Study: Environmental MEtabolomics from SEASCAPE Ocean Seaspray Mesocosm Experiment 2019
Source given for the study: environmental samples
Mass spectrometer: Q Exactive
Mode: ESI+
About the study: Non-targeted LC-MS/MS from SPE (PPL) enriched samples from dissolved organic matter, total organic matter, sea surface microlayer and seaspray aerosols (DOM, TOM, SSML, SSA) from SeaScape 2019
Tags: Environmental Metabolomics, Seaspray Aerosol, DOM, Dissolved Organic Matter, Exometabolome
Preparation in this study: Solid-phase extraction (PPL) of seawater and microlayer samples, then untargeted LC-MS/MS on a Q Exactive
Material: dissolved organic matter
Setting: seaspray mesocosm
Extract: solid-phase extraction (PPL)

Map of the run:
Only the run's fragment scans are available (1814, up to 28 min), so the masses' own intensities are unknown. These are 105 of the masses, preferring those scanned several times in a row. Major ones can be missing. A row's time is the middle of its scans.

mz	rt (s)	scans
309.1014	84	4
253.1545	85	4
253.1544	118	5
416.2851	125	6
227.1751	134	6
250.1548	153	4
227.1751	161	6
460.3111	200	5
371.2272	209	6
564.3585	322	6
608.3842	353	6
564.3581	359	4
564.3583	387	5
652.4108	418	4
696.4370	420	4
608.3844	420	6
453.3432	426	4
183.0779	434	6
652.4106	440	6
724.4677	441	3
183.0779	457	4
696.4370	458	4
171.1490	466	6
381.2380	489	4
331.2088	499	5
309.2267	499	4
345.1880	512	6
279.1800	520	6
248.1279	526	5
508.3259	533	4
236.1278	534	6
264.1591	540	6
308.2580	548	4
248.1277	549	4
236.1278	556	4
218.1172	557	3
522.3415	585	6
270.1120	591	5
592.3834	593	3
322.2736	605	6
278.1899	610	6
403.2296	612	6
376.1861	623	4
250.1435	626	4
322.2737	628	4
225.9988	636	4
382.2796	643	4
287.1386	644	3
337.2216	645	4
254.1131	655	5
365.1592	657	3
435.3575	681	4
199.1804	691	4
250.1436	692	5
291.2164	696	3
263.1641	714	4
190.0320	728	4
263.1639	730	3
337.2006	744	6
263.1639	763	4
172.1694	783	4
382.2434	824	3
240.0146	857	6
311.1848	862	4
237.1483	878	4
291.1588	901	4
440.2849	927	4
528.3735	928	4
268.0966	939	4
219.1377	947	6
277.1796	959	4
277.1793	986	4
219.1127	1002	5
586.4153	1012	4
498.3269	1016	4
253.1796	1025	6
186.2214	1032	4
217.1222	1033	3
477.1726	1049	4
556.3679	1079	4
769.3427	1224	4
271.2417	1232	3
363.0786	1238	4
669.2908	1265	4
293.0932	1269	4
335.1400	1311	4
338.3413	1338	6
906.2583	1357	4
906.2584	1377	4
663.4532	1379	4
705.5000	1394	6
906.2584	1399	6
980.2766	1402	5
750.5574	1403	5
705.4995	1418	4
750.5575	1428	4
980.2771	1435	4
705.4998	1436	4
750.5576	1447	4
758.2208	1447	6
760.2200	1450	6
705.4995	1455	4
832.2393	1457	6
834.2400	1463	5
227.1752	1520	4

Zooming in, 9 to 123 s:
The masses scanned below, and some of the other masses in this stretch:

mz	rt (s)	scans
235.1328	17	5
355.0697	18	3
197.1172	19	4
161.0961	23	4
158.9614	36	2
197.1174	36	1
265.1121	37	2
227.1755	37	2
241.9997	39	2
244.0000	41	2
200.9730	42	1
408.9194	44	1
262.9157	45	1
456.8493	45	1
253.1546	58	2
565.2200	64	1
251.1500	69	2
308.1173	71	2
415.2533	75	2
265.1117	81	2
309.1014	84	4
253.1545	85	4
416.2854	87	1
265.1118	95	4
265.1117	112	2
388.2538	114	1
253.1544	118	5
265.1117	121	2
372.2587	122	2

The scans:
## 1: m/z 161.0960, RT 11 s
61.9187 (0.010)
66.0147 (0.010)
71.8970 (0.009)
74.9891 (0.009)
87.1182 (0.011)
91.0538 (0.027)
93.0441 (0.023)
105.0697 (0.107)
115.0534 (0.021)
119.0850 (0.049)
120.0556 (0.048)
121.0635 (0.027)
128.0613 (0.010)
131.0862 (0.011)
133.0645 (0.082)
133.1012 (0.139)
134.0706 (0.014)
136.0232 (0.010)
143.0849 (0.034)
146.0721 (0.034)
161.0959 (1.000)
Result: Ion formula C11H13O+; adduct and structure open. Possibly formed in the source. (p = 1.00).
Peak formulas, by exact mass:
- 161.0959 C11H13O+ precursor
- 146.0721 C10H10O+•
- 143.0849 C11H11+ (loss of H2O)
- 133.1012 C10H13+ (loss of CO)
- 133.0645 C9H9O+ (loss of C2H4)
- 131.0862 C10H11+ (loss of CH2O)
- 119.0850 C9H11+ (loss of C2H2O)
- 115.0534 C9H7+ (loss of C2H6O)
- 105.0697 C8H9+ (loss of C3H4O)
- 91.0538 C7H7+ (loss of C4H6O)

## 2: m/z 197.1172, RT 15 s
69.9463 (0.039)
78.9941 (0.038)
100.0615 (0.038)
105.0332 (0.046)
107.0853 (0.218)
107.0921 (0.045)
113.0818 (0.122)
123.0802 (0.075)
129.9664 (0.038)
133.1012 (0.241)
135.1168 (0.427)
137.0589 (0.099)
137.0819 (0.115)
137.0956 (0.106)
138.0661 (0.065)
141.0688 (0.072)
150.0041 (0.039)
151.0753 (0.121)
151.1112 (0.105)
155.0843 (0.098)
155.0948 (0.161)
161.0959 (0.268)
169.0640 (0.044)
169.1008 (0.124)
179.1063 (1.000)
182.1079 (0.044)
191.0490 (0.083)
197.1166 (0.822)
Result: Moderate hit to Loliolide, C1=C2C(C)(C)CC(O)CC2(C)OC1=O; C11H16O3 as [M+H]+. The formula is firmer than the structure. (Organoheterocyclic compounds / Benzofurans).
Peak formulas, by exact mass:
- 197.1166 C11H17O3+ precursor
- 179.1063 C11H15O2+ (loss of H2O)
- 161.0959 C11H13O+ (loss of 2 H2O)
- 151.1112 C10H15O+ (loss of CH2O2)
- 151.0753 C9H11O2+ (loss of C2H6O)
- 137.0956 C9H13O+ (loss of C2H4O2)
- 137.0589 C8H9O2+ (loss of C3H8O)
- 135.1168 C10H15+ (loss of CH2O3)
- 133.1012 C10H13+ (loss of CH2O2 + H2O)
- 123.0802 C8H11O+ (loss of C3H6O2)
- 107.0853 C8H11+ (loss of C3H6O3)

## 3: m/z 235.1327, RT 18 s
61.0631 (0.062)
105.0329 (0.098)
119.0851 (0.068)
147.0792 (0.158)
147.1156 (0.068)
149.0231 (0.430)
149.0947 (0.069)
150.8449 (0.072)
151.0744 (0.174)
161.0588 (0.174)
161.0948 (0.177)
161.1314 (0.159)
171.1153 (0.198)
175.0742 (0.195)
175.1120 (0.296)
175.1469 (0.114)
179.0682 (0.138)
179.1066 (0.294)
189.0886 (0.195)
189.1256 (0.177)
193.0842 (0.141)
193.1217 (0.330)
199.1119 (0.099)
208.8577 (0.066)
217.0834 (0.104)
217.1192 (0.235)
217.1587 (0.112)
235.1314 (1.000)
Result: Ion formula C14H19O3+; adduct and structure open. (p = 1.00).
Peak formulas, by exact mass:
- 235.1314 C14H19O3+ precursor
- 199.1119 C14H15O+ (loss of 2 H2O)
- 193.1217 C12H17O2+ (loss of C2H2O)
- 179.1066 C11H15O2+ (loss of C3H4O)
- 175.1120 C12H15O+ (loss of C2H4O2)
- 175.0742 C11H11O2+ (loss of C3H8O)
- 161.1314 C12H17+ (loss of C2H2O3)
- 161.0948 C11H13O+ (loss of C3H6O2)
- 161.0588 C10H9O2+ (loss of C4H10O)
- 151.0744 C9H11O2+ (loss of C5H8O)
- 149.0231 C8H5O3+ (loss of C6H14)
- 147.1156 C11H15+ (loss of C3H4O3)
- 147.0792 C10H11O+ (loss of C4H8O2)
- 119.0851 C9H11+
- 105.0329 C7H5O+

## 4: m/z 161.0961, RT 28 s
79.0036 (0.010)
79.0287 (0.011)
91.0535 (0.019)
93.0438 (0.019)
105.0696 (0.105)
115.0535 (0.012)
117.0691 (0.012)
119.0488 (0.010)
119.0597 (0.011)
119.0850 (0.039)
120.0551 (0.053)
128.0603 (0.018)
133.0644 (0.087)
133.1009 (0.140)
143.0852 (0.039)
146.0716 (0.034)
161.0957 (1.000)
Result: Ion formula C11H13O+; adduct and structure open. (p = 1.00).
Peak formulas, by exact mass:
- 161.0957 C11H13O+ precursor
- 146.0716 C10H10O+•
- 143.0852 C11H11+ (loss of H2O)
- 133.1009 C10H13+ (loss of CO)
- 133.0644 C9H9O+ (loss of C2H4)
- 119.0850 C9H11+ (loss of C2H2O)
- 119.0488 C8H7O+ (loss of C3H6)
- 117.0691 C9H9+ (loss of C2H4O)
- 115.0535 C9H7+ (loss of C2H6O)
- 105.0696 C8H9+ (loss of C3H4O)
- 91.0535 C7H7+ (loss of C4H6O)

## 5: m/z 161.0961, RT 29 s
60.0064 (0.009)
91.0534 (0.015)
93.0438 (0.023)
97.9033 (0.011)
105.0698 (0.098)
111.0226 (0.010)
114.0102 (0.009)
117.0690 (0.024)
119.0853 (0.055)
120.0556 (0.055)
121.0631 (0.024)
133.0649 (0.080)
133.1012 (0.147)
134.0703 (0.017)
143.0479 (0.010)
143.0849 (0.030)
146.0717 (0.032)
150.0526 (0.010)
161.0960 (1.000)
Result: Ion formula C11H13O+; adduct and structure open. (p = 1.00).
Peak formulas, by exact mass:
- 161.0960 C11H13O+ precursor
- 146.0717 C10H10O+•
- 143.0849 C11H11+ (loss of H2O)
- 133.1012 C10H13+ (loss of CO)
- 133.0649 C9H9O+ (loss of C2H4)
- 119.0853 C9H11+ (loss of C2H2O)
- 117.0690 C9H9+ (loss of C2H4O)
- 105.0698 C8H9+ (loss of C3H4O)
- 91.0534 C7H7+ (loss of C4H6O)

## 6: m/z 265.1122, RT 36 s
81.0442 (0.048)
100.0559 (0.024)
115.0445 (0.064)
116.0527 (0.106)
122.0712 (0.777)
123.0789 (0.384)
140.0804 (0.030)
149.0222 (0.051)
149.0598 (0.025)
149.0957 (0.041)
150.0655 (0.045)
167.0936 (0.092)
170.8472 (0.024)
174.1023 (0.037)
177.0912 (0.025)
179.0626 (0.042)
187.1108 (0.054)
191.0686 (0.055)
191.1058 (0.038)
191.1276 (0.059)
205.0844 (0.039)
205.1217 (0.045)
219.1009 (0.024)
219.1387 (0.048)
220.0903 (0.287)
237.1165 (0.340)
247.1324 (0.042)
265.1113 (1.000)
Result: Ion formula C12H17N4OS+; adduct and structure open. (p = 0.93).
Peak formulas, by exact mass:
- 265.1113 C12H17N4OS+ precursor
- 237.1165 C11H17N4S+ (loss of CO)
- 220.0903 C11H14N3S+ (loss of CH3NO)
- 179.0626 C9H11N2S+ (loss of C3H6N2O)
- 174.1023 C10H12N3+ (loss of C2H5NOS)
- 150.0655 C7H8N3O+
- 149.0957 C10H13O+
- 123.0789 C6H9N3+•
- 122.0712 C6H8N3+
- 116.0527 C5H10NS+
- 81.0442 C4H5N2+

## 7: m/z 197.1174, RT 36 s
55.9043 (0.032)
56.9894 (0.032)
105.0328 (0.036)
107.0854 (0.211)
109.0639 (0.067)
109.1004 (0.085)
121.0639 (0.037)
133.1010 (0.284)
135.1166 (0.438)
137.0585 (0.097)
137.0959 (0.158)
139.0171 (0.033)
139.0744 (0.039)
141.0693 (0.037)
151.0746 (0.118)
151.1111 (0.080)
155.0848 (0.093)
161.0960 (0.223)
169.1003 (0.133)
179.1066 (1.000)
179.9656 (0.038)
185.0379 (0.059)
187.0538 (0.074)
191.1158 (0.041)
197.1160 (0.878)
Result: C11H16O3, [M+H]+: Loliolide or an isomer (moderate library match). CC1(C)CC(O)CC2(C)OC(=O)C=C12. (Organoheterocyclic compounds / Benzofurans).
Peak formulas, by exact mass:
- 197.1160 C11H17O3+ precursor
- 179.1066 C11H15O2+ (loss of H2O)
- 161.0960 C11H13O+ (loss of 2 H2O)
- 151.1111 C10H15O+ (loss of CH2O2)
- 151.0746 C9H11O2+ (loss of C2H6O)
- 137.0959 C9H13O+ (loss of C2H4O2)
- 137.0585 C8H9O2+ (loss of C3H8O)
- 135.1166 C10H15+ (loss of CH2O3)
- 133.1010 C10H13+ (loss of CH2O2 + H2O)
- 121.0639 C8H9O+ (loss of C3H8O2)
- 109.1004 C8H13+ (loss of C3H4O3)
- 109.0639 C7H9O+ (loss of C4H8O2)
- 107.0854 C8H11+ (loss of C3H6O3)

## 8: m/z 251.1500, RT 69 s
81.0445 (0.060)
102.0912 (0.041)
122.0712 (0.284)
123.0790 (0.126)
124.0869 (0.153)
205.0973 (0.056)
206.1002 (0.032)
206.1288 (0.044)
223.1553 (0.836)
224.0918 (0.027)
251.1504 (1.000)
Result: C12H19N4O2+; most likely C12H18N4O2 as [M+H]+. No structure assigned. (p = 0.78). Class: Diazines.
Peak formulas, by exact mass:
- 251.1504 C12H19N4O2+ precursor
- 223.1553 C11H19N4O+ (loss of CO)
- 206.1288 C11H16N3O+ (loss of CH3NO)
- 205.0973 C11H13N2O2+ (loss of CH6N2)
- 124.0869 C6H10N3+
- 123.0790 C6H9N3+•
- 122.0712 C6H8N3+
- 102.0912 C5H12NO+
- 81.0445 C4H5N2+
Candidates for C12H18N4O2 [M+H]+, with the chance of each:
- CC(=CCCO)N(C=O)Cc1cnc(C)nc1N: 30%
- CCC(=O)C(C)N(C=O)Cc1cnc(C)nc1N (in silico): 6%
- none of these: 64%

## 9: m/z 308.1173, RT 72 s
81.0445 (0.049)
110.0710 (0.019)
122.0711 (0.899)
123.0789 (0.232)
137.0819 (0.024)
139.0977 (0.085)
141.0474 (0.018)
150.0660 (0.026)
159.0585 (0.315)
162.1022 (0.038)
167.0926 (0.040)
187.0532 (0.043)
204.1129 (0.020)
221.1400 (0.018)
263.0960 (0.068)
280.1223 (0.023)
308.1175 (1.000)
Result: Ion formula C13H18N5O2S+; adduct and structure open. (p = 0.91).
Peak formulas, by exact mass:
- 308.1175 C13H18N5O2S+ precursor
- 263.0960 C12H15N4OS+ (loss of CH3NO)
- 187.0532 C7H11N2O2S+
- 167.0926 C7H11N4O+
- 162.1022 C9H12N3+
- 159.0585 C6H11N2OS+
- 139.0977 C6H11N4+
- 123.0789 C6H9N3+•
- 122.0711 C6H8N3+
- 81.0445 C4H5N2+

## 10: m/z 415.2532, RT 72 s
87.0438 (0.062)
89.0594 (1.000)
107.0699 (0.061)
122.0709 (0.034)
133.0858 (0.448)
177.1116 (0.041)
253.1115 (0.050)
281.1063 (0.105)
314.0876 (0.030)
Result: [M+H]+ of C18H38O10: Nonaethylene glycol, OCCOCCOCCOCCOCCOCCOCCOCCOCCO, or an isomer much like it. (p = 0.92). Class: Organooxygen compounds.
Peak formulas, by exact mass:
- 177.1116 C8H17O4+
- 133.0858 C6H13O3+
- 107.0699 C4H11O3+
- 89.0594 C4H9O2+
- 87.0438 C4H7O2+
Candidates for C18H38O10 [M+H]+, with the chance of each:
- Nonaethylene glycol, OCCOCCOCCOCCOCCOCCOCCOCCOCCO: 46%
- none of these: 54%

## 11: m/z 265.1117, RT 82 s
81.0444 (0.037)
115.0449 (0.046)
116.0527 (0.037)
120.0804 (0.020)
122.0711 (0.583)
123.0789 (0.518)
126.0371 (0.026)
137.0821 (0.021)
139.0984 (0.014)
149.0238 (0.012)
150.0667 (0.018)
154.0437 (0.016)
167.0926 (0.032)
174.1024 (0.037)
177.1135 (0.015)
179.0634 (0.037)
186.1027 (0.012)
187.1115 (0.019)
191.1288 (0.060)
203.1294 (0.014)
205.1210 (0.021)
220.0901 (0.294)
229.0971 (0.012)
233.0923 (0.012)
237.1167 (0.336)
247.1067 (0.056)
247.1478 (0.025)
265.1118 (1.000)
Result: Ion formula C12H17N4OS+; adduct and structure open. (p = 0.93).
Peak formulas, by exact mass:
- 265.1118 C12H17N4OS+ precursor
- 237.1167 C11H17N4S+ (loss of CO)
- 220.0901 C11H14N3S+ (loss of CH3NO)
- 191.1288 C10H15N4+ (loss of C2H2OS)
- 179.0634 C9H11N2S+ (loss of C3H6N2O)
- 174.1024 C10H12N3+ (loss of C2H5NOS)
- 167.0926 C7H11N4O+ (loss of C5H6S)
- 126.0371 C6H8NS+
- 123.0789 C6H9N3+•
- 122.0711 C6H8N3+
- 116.0527 C5H10NS+
- 81.0444 C4H5N2+

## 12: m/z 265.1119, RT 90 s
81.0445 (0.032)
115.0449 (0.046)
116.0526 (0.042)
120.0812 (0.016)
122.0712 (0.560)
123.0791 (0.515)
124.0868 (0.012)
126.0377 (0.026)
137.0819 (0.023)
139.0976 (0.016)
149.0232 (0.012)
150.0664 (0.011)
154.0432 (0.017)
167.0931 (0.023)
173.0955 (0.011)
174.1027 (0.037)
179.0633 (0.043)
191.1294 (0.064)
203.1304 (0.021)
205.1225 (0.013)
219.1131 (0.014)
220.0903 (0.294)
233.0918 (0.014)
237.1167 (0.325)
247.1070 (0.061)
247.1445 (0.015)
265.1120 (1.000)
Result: Ion formula C12H17N4OS+; adduct and structure open. (p = 0.93).
Peak formulas, by exact mass:
- 265.1120 C12H17N4OS+ precursor
- 237.1167 C11H17N4S+ (loss of CO)
- 220.0903 C11H14N3S+ (loss of CH3NO)
- 191.1294 C10H15N4+ (loss of C2H2OS)
- 179.0633 C9H11N2S+ (loss of C3H6N2O)
- 174.1027 C10H12N3+ (loss of C2H5NOS)
- 167.0931 C7H11N4O+ (loss of C5H6S)
- 137.0819 C6H9N4+
- 126.0377 C6H8NS+
- 123.0791 C6H9N3+•
- 122.0712 C6H8N3+
- 116.0526 C5H10NS+
- 81.0445 C4H5N2+

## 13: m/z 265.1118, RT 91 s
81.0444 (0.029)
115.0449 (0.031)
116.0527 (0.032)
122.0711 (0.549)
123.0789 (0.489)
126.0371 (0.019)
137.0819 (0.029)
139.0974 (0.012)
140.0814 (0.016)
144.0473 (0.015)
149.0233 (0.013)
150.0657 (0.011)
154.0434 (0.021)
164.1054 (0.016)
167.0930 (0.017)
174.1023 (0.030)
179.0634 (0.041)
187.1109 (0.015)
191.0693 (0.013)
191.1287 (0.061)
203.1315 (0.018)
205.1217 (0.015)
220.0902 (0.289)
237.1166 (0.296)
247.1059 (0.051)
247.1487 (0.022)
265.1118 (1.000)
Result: Ion formula C12H17N4OS+; adduct and structure open. (p = 0.93).
Peak formulas, by exact mass:
- 265.1118 C12H17N4OS+ precursor
- 237.1166 C11H17N4S+ (loss of CO)
- 220.0902 C11H14N3S+ (loss of CH3NO)
- 191.1287 C10H15N4+ (loss of C2H2OS)
- 179.0634 C9H11N2S+ (loss of C3H6N2O)
- 174.1023 C10H12N3+ (loss of C2H5NOS)
- 137.0819 C6H9N4+
- 123.0789 C6H9N3+•
- 122.0711 C6H8N3+
- 116.0527 C5H10NS+
- 81.0444 C4H5N2+

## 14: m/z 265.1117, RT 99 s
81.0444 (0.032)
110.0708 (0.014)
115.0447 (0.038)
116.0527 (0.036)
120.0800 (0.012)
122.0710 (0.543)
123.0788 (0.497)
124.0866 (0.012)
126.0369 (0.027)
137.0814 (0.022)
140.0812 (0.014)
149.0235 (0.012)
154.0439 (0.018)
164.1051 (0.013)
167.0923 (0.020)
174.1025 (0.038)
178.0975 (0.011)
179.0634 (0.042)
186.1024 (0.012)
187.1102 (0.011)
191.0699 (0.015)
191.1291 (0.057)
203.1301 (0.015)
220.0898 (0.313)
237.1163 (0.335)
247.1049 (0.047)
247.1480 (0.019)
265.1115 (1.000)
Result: Ion formula C12H17N4OS+; adduct and structure open. (p = 0.93).
Peak formulas, by exact mass:
- 265.1115 C12H17N4OS+ precursor
- 237.1163 C11H17N4S+ (loss of CO)
- 220.0898 C11H14N3S+ (loss of CH3NO)
- 191.1291 C10H15N4+ (loss of C2H2OS)
- 179.0634 C9H11N2S+ (loss of C3H6N2O)
- 174.1025 C10H12N3+ (loss of C2H5NOS)
- 137.0814 C6H9N4+
- 126.0369 C6H8NS+
- 123.0788 C6H9N3+•
- 122.0710 C6H8N3+
- 116.0527 C5H10NS+
- 81.0444 C4H5N2+

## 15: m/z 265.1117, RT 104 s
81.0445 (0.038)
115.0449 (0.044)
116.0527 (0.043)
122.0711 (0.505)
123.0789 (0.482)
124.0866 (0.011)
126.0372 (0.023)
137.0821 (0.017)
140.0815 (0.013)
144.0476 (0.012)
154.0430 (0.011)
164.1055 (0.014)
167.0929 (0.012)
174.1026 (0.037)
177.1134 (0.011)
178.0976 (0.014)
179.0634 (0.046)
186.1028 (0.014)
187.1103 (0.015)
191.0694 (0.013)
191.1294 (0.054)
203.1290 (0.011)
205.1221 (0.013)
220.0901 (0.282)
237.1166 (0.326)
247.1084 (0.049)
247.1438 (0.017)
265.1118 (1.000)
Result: Ion formula C12H17N4OS+; adduct and structure open. (p = 0.93).
Peak formulas, by exact mass:
- 265.1118 C12H17N4OS+ precursor
- 237.1166 C11H17N4S+ (loss of CO)
- 220.0901 C11H14N3S+ (loss of CH3NO)
- 191.1294 C10H15N4+ (loss of C2H2OS)
- 179.0634 C9H11N2S+ (loss of C3H6N2O)
- 174.1026 C10H12N3+ (loss of C2H5NOS)
- 126.0372 C6H8NS+
- 123.0789 C6H9N3+•
- 122.0711 C6H8N3+
- 116.0527 C5H10NS+
- 81.0445 C4H5N2+

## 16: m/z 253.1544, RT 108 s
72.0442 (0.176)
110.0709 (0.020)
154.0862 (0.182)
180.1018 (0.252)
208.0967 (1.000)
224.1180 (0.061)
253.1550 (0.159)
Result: C13H21N2O3+; most likely C13H20N2O3 as [M+H]+. No structure assigned. (p = 0.76).
Peak formulas, by exact mass:
- 253.1550 C13H21N2O3+ precursor
- 208.0967 C11H14NO3+ (loss of C2H7N)
- 180.1018 C10H14NO2+ (loss of C3H7NO)
- 154.0862 C8H12NO2+ (loss of C5H9NO)
- 72.0442 C3H6NO+
Candidates for C13H20N2O3 [M+H]+, with the chance of each:
- COc1ccc(OC(=O)N(C)C)c(CN(C)C)c1: 6%
- COc1ccc(CN(C)C)c(OC(=O)N(C)C)c1: 4%
- none of these: 90%

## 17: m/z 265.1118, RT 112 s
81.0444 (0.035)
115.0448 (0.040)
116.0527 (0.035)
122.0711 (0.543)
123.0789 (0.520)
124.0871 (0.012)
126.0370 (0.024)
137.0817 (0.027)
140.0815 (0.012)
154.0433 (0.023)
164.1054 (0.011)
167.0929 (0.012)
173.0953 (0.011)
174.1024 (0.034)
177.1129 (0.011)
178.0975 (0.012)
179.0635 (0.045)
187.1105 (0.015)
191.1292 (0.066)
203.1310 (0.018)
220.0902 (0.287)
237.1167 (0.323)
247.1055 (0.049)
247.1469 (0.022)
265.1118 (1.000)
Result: Ion formula C12H17N4OS+; adduct and structure open. (p = 0.93).
Peak formulas, by exact mass:
- 265.1118 C12H17N4OS+ precursor
- 237.1167 C11H17N4S+ (loss of CO)
- 220.0902 C11H14N3S+ (loss of CH3NO)
- 191.1292 C10H15N4+ (loss of C2H2OS)
- 179.0635 C9H11N2S+ (loss of C3H6N2O)
- 174.1024 C10H12N3+ (loss of C2H5NOS)
- 154.0433 C6H8N3S+
- 137.0817 C6H9N4+
- 126.0370 C6H8NS+
- 123.0789 C6H9N3+•
- 122.0711 C6H8N3+
- 116.0527 C5H10NS+
- 81.0444 C4H5N2+

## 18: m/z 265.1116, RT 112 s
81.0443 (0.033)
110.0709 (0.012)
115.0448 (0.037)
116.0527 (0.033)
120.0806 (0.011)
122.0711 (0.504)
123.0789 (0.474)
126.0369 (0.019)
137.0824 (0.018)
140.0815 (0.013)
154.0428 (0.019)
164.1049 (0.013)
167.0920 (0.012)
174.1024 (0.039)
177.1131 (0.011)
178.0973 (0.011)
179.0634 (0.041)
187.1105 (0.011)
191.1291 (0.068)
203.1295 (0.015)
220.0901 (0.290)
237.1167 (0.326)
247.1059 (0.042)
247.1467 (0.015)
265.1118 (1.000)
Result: Ion formula C12H17N4OS+; adduct and structure open. (p = 0.93).
Peak formulas, by exact mass:
- 265.1118 C12H17N4OS+ precursor
- 237.1167 C11H17N4S+ (loss of CO)
- 220.0901 C11H14N3S+ (loss of CH3NO)
- 191.1291 C10H15N4+ (loss of C2H2OS)
- 179.0634 C9H11N2S+ (loss of C3H6N2O)
- 174.1024 C10H12N3+ (loss of C2H5NOS)
- 123.0789 C6H9N3+•
- 122.0711 C6H8N3+
- 116.0527 C5H10NS+
- 81.0443 C4H5N2+

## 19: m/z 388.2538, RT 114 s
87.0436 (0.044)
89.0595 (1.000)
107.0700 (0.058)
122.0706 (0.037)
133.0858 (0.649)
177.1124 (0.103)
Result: Octaethylene glycol, OCCOCCOCCOCCOCCOCCOCCOCCO; C16H34O9, [M+NH4]+. No standard was run. (p = 0.91). Class: Organooxygen compounds.
Peak formulas, by exact mass:
- 177.1124 C8H17O4+
- 133.0858 C6H13O3+
- 107.0700 C4H11O3+
- 89.0595 C4H9O2+
- 87.0436 C4H7O2+
Candidates for C16H34O9 [M+NH4]+, with the chance of each:
- Octaethylene glycol, OCCOCCOCCOCCOCCOCCOCCOCCO: 91%
- none of these: 9%

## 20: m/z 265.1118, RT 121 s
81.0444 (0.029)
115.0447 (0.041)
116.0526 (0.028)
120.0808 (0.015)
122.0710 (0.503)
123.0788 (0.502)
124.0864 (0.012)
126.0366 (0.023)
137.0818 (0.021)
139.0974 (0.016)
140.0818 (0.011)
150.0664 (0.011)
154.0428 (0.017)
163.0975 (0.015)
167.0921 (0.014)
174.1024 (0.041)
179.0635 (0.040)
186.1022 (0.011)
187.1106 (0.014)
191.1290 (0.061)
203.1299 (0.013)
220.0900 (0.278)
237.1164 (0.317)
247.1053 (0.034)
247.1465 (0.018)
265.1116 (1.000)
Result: Ion formula C12H17N4OS+; adduct and structure open. (p = 0.93).
Peak formulas, by exact mass:
- 265.1116 C12H17N4OS+ precursor
- 237.1164 C11H17N4S+ (loss of CO)
- 220.0900 C11H14N3S+ (loss of CH3NO)
- 191.1290 C10H15N4+ (loss of C2H2OS)
- 179.0635 C9H11N2S+ (loss of C3H6N2O)
- 174.1024 C10H12N3+ (loss of C2H5NOS)
- 137.0818 C6H9N4+
- 126.0366 C6H8NS+
- 123.0788 C6H9N3+•
- 122.0710 C6H8N3+
- 116.0526 C5H10NS+
- 81.0444 C4H5N2+

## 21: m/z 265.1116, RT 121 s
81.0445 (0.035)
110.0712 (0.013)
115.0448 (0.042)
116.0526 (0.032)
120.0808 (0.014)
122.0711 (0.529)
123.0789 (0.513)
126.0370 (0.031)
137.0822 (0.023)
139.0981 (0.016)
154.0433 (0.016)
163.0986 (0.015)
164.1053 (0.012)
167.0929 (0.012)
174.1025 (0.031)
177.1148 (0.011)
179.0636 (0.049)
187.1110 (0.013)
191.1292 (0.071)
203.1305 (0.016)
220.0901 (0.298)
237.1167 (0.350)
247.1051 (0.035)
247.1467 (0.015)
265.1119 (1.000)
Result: Ion formula C12H17N4OS+; adduct and structure open. (p = 0.93).
Peak formulas, by exact mass:
- 265.1119 C12H17N4OS+ precursor
- 237.1167 C11H17N4S+ (loss of CO)
- 220.0901 C11H14N3S+ (loss of CH3NO)
- 191.1292 C10H15N4+ (loss of C2H2OS)
- 179.0636 C9H11N2S+ (loss of C3H6N2O)
- 174.1025 C10H12N3+ (loss of C2H5NOS)
- 137.0822 C6H9N4+
- 126.0370 C6H8NS+
- 123.0789 C6H9N3+•
- 122.0711 C6H8N3+
- 116.0526 C5H10NS+
- 81.0445 C4H5N2+

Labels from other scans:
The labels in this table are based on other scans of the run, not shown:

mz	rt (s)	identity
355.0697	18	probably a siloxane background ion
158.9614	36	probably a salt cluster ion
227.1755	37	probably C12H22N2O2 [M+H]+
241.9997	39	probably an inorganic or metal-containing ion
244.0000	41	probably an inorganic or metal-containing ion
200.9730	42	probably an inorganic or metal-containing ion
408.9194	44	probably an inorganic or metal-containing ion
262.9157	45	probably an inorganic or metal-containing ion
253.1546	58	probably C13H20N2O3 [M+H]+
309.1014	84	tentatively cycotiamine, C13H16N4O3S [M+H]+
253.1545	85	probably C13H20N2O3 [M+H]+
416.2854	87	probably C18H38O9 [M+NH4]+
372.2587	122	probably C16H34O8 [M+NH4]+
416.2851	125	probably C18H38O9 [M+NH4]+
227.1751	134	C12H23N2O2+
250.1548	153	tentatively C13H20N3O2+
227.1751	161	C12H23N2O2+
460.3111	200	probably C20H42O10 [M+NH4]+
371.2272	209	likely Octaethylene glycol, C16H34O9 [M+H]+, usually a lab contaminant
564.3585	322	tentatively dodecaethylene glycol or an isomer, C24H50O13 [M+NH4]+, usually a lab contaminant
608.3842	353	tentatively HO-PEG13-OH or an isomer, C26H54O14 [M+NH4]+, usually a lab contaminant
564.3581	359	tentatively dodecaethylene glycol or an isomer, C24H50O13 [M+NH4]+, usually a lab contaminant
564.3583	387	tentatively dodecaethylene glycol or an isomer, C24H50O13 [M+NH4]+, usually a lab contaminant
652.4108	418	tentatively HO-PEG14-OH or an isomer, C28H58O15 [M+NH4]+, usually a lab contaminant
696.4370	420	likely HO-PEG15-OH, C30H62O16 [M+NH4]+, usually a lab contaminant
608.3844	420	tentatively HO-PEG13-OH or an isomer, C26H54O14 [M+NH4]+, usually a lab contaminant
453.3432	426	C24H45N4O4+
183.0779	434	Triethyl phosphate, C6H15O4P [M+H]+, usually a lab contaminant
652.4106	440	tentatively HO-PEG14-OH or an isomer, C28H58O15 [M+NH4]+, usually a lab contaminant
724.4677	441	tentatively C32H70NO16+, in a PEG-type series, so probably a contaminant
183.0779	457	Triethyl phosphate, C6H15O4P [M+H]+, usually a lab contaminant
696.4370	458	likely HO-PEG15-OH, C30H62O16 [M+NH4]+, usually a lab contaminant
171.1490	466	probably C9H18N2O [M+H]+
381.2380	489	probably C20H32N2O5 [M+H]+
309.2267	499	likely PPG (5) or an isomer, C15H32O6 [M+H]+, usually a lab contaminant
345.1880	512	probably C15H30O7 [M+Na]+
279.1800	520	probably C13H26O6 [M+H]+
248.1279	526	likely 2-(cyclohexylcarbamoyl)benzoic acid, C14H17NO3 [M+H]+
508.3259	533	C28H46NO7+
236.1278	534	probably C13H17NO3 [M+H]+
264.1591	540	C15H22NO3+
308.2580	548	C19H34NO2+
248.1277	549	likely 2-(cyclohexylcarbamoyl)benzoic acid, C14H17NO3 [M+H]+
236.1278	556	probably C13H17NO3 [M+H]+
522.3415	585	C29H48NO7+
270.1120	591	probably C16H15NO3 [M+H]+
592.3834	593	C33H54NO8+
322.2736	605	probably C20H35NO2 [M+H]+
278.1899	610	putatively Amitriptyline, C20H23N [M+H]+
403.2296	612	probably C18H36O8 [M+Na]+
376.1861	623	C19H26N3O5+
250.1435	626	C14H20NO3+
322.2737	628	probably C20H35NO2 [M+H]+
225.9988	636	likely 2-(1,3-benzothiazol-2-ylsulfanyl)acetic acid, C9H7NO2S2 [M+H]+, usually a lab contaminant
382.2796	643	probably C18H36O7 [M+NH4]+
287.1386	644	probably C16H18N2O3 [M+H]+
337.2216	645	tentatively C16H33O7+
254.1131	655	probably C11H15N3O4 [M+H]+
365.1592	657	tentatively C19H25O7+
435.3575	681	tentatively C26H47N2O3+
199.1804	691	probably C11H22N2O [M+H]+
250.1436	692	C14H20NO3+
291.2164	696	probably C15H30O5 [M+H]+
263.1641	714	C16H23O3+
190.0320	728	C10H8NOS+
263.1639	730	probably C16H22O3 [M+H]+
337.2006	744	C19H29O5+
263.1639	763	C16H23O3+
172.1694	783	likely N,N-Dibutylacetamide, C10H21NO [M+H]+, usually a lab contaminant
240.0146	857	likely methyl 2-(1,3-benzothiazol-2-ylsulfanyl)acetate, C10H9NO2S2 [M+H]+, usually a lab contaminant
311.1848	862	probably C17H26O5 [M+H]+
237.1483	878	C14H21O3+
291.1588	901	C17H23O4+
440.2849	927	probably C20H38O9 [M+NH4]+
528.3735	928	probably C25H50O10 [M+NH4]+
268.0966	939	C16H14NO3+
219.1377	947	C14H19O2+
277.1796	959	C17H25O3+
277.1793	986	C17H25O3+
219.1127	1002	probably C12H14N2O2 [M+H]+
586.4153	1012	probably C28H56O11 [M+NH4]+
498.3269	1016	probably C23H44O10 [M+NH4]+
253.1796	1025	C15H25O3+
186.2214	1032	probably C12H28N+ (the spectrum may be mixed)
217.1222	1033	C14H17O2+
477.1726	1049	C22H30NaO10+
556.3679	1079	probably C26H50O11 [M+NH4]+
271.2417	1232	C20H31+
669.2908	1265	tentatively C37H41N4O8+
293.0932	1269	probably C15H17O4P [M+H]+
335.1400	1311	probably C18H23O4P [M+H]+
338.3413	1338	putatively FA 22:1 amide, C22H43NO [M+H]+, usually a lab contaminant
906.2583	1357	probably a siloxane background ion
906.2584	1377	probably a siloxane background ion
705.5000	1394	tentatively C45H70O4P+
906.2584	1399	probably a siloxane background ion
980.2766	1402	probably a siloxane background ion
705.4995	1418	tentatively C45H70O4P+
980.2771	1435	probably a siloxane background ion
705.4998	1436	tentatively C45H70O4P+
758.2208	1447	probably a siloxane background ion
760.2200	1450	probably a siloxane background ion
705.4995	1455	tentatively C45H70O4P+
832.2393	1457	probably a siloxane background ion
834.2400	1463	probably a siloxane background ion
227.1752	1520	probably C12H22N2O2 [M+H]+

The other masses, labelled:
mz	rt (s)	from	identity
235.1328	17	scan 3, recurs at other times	C14H19O3+ (perhaps background, or a peak's tail)
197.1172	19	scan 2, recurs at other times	tentatively Loliolide or an isomer, C11H16O3 [M+H]+ (perhaps background, or a peak's tail)
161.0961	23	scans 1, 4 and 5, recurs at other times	C11H13O+ (perhaps background, or a peak's tail)
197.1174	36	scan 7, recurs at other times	tentatively Loliolide or an isomer, C11H16O3 [M+H]+ (perhaps background, or a peak's tail)
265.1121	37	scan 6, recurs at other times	C12H17N4OS+ (perhaps background, or a peak's tail)
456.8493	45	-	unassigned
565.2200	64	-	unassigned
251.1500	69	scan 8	probably C12H18N4O2 [M+H]+
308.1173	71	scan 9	C13H18N5O2S+
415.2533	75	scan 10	Nonaethylene glycol or an isomer, C18H38O10 [M+H]+, usually a lab contaminant
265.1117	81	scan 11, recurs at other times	C12H17N4OS+ (perhaps background, or a peak's tail)
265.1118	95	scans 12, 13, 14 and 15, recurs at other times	C12H17N4OS+ (perhaps background, or a peak's tail)
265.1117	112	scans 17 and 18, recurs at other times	C12H17N4OS+ (perhaps background, or a peak's tail)
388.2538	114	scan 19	Octaethylene glycol, C16H34O9 [M+NH4]+, usually a lab contaminant
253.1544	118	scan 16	probably C13H20N2O3 [M+H]+
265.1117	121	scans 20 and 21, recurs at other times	C12H17N4OS+ (perhaps background, or a peak's tail)
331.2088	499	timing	probably [M+Na]+ of the molecule that gives 309.2267 (likely PPG (5) or an isomer), usually a lab contaminant
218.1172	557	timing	probably [M+H-H2O]+ of the molecule that gives 236.1278 (C13H17NO3)
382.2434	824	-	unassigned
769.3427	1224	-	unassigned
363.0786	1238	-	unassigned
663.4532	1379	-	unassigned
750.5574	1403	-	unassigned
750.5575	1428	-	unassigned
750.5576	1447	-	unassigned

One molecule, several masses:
- At 499 s, 2 masses probably come from one molecule, likely PPG (5) or an isomer (C15H32O6), usually a lab contaminant: 309.2267 [M+H]+ and 331.2088 [M+Na]+.
- At 556 s, 2 masses probably come from one molecule, C13H17NO3: 236.1278 [M+H]+ and 218.1172 [M+H-H2O]+.